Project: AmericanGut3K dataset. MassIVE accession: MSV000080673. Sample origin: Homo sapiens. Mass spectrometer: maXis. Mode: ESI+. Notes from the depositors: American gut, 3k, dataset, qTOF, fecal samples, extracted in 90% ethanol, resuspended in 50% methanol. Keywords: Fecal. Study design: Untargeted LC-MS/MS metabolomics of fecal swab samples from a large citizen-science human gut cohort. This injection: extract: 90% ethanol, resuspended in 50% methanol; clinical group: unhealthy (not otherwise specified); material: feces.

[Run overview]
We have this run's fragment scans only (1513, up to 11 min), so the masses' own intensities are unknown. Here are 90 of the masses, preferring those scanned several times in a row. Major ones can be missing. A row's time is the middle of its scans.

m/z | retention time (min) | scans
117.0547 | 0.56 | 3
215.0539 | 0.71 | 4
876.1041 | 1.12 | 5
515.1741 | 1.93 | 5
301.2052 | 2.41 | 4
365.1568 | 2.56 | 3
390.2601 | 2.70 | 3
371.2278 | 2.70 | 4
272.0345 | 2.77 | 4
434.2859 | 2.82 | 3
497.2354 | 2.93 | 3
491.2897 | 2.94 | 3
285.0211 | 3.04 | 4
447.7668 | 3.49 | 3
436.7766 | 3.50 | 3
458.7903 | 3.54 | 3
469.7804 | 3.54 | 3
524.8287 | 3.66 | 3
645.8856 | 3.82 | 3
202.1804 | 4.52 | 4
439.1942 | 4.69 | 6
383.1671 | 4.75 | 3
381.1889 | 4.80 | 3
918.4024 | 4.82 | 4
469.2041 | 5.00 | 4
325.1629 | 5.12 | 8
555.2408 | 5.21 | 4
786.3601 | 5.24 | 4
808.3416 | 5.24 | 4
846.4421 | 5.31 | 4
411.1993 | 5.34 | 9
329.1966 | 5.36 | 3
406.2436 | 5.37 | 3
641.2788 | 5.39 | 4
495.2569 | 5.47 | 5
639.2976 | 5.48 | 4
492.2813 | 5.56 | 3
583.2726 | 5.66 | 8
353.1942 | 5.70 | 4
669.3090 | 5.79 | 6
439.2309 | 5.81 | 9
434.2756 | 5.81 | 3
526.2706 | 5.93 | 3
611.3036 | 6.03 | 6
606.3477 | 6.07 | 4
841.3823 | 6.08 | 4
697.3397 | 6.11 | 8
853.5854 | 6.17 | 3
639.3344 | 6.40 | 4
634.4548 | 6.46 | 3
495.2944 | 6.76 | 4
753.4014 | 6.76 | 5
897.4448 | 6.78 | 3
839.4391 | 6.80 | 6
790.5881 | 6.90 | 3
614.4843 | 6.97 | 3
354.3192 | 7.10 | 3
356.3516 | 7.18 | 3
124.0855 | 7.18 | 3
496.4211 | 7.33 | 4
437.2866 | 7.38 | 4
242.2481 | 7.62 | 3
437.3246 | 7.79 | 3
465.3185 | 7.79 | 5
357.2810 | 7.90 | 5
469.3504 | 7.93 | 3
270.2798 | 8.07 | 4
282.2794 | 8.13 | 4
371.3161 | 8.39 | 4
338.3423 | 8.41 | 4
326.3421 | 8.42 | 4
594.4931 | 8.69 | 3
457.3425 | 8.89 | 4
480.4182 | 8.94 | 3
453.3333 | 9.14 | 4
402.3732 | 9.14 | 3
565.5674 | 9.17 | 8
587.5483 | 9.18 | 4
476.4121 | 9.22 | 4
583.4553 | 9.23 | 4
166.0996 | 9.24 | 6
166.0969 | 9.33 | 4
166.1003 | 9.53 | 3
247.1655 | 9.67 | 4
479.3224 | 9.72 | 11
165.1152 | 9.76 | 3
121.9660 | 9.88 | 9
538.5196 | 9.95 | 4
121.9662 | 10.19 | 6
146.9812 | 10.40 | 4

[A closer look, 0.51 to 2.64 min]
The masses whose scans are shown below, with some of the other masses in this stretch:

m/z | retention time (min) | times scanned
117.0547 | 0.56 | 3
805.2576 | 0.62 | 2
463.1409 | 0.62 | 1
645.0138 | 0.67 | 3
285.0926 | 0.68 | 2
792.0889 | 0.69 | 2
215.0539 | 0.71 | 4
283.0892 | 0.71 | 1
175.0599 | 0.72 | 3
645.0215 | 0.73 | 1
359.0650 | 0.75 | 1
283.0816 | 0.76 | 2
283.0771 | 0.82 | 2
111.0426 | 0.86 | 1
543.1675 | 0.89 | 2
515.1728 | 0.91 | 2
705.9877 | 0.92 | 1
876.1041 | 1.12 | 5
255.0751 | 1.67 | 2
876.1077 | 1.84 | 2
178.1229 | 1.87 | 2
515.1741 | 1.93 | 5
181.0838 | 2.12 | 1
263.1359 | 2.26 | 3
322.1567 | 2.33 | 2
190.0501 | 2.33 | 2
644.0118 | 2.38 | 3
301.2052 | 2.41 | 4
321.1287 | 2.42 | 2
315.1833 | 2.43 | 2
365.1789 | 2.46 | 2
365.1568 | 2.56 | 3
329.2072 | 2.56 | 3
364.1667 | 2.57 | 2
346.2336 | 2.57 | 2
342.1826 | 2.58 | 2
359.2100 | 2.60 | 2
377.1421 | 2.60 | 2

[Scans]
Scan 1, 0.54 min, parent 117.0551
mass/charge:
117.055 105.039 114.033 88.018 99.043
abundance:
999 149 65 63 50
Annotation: Tentative composition C5H9O3+. A better scan would help confirm this.

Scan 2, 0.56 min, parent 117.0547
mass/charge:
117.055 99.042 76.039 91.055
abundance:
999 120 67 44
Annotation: Likely formula C5H8O3 ([M+H]+, ion C5H9O3+).

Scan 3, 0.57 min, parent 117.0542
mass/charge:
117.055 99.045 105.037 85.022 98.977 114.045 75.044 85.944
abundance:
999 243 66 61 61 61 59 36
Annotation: Tentative composition C5H9O3+. A better scan would help confirm this.

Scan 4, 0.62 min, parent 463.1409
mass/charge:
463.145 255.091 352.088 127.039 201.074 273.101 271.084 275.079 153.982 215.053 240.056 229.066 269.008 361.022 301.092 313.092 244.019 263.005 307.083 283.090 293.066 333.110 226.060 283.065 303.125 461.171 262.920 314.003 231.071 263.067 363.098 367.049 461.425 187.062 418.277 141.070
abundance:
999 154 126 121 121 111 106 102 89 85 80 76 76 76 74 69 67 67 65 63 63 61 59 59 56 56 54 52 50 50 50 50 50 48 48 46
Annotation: Small ions: 141.070 C11H9+, 127.039 C6H7O3+.

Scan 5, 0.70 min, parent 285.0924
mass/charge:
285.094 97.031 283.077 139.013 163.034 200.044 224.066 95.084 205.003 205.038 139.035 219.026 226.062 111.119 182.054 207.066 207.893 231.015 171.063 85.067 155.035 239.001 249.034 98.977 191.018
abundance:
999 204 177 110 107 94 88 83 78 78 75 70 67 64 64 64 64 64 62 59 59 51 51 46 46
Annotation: Precursor loses C6H10O4 to 139.035.

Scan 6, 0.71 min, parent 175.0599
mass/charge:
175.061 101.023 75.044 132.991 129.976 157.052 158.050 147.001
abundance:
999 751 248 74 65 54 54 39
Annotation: Ion formula C7H11O5+; adduct and structure open.
Possible structures (probability):
- 5% 4-oxo-4-(2-oxopropoxy)butanoic acid, CC(=O)COC(=O)CCC(=O)O as [M+H]+
- 4% 4-(2,3-dihydroxypropoxy)-4-oxobutanoic acid, O=C(O)CCC(=O)OCC(O)CO as [M+H-H2O]+
- 4% 4-(3,3-dihydroxypropoxy)-4-oxobutanoic acid, O=C(O)CCC(=O)OCCC(O)O as [M+H-H2O]+
- 87% other
Assigned peaks:
- 175.061: precursor
- 101.023: C4H5O3+
- 75.044: C3H7O2+

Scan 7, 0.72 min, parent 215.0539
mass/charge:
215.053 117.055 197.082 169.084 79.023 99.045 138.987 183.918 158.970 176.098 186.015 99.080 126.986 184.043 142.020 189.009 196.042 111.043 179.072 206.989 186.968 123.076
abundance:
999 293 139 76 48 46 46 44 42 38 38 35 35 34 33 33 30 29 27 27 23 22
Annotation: Small ions: 117.055 C5H9O3+, 99.045 C5H7O2+.

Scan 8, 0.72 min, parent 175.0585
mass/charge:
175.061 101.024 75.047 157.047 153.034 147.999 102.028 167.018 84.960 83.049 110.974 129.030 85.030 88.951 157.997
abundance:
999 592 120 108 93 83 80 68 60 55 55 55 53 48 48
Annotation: Precursor loses H2O to 157.047. Small ions: 101.024 C4H5O3+.

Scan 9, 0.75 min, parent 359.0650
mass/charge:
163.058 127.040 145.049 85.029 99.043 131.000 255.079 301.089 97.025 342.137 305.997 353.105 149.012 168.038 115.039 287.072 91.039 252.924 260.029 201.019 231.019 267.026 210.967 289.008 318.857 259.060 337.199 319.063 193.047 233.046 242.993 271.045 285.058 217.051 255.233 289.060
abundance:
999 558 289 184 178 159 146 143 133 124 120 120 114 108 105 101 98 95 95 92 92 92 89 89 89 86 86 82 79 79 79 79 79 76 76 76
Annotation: Small ions: 115.039 C5H7O3+, 91.039 C3H7O3+, 85.029 C4H5O2+.

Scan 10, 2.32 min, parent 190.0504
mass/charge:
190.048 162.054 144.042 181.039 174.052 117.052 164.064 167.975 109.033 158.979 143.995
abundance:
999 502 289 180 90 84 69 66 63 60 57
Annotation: Ion formula C10H8NO3+; adduct and structure open. A better scan would help confirm this.

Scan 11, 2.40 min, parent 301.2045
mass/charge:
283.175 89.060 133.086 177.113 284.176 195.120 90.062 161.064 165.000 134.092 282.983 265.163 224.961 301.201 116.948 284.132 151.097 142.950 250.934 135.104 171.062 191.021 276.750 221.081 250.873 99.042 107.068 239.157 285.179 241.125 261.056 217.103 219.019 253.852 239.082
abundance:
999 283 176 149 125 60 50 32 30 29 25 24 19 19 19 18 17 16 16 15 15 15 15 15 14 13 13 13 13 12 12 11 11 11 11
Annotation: Small ions: 89.060 C4H9O2+.

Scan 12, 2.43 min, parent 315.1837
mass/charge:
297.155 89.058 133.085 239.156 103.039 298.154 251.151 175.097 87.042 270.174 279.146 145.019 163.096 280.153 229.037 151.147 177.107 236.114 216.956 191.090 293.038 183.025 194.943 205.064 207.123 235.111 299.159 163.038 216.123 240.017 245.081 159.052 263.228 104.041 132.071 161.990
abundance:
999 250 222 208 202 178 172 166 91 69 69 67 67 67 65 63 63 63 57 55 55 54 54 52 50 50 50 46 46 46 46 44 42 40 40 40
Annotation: Likely magnesium adduct ion: MgC15H31O3S+.

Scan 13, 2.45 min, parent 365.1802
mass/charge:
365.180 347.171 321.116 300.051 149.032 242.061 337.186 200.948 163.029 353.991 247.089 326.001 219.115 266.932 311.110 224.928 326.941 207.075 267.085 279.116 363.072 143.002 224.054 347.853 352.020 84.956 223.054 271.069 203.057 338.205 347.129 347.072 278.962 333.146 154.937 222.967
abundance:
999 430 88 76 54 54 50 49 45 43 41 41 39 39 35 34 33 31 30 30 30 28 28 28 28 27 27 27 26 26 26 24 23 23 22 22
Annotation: Tentative composition C15H26N4NaO5+. This ion alone may not settle the call.

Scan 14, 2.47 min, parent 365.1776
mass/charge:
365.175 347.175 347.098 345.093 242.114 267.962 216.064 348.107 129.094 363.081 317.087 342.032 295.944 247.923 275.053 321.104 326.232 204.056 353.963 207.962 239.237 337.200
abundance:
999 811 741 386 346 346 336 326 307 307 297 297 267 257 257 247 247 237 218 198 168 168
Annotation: Tentative composition C21H22FN4O+. A better scan would help confirm this.

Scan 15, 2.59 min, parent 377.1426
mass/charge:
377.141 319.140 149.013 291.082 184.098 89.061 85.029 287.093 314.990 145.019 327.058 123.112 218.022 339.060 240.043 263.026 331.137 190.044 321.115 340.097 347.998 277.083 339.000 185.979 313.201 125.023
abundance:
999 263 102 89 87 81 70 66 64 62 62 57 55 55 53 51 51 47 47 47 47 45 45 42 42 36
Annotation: Precursor loses CH2O2 to 331.137. Small ions: 85.029 C4H5O2+.

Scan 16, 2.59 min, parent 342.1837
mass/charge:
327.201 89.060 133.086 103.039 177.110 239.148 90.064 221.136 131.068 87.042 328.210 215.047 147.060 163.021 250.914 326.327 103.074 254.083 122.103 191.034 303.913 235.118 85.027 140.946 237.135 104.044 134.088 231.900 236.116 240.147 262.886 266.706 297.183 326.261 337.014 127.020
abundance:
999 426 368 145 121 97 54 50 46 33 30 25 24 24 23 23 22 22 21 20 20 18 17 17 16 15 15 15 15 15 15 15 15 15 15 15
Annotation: Likely magnesium adduct ion: MgC18H28N3S+.

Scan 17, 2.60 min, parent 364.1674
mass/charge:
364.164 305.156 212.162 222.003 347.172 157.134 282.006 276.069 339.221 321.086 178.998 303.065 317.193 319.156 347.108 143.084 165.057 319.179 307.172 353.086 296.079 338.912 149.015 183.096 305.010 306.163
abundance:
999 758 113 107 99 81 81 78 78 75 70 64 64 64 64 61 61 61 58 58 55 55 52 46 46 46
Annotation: Tentative composition C21H22N3O3+. A better scan would help confirm this.

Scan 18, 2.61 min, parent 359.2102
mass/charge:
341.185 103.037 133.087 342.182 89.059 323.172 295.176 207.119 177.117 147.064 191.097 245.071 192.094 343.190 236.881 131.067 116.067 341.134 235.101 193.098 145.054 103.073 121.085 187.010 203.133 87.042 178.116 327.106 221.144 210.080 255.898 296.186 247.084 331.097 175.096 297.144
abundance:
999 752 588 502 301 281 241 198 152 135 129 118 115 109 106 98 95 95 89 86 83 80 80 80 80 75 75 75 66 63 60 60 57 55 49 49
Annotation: Likely magnesium adduct ion: MgC17H35O4S+.

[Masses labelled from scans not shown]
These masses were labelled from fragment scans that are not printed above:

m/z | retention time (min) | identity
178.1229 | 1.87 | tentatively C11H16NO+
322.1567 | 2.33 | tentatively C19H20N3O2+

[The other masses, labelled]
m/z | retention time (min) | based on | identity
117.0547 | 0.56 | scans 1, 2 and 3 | probably C5H8O3 [M+H]+
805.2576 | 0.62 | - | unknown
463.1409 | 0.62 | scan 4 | unknown
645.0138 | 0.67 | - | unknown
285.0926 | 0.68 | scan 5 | unknown
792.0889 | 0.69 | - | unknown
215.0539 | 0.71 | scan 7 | unknown
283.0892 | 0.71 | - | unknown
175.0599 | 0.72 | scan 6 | C7H11O5+
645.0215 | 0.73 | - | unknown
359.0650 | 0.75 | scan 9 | unknown
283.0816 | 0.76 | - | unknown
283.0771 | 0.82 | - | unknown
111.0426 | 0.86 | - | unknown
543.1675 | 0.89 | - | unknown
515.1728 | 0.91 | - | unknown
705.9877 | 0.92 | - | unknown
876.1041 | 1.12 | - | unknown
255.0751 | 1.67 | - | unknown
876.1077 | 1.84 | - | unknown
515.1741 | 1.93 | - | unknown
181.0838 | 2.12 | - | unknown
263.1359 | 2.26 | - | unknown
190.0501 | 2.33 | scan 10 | probably C10H8NO3+
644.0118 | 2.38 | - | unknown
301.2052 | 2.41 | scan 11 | unknown
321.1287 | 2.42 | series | likely a PEG-type polymer or detergent, in a series 44.026 Da apart in neutral mass
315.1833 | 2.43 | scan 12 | probably a magnesium adduct ion
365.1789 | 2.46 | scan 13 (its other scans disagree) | tentatively C15H26N4NaO5+
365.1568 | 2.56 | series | likely a PEG-type polymer or detergent, in a series 44.026 Da apart in neutral mass
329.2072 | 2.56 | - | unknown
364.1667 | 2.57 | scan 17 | tentatively C21H22N3O3+
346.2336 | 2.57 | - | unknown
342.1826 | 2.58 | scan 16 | probably a magnesium adduct ion
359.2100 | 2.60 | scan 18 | probably a magnesium adduct ion
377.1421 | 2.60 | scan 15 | unknown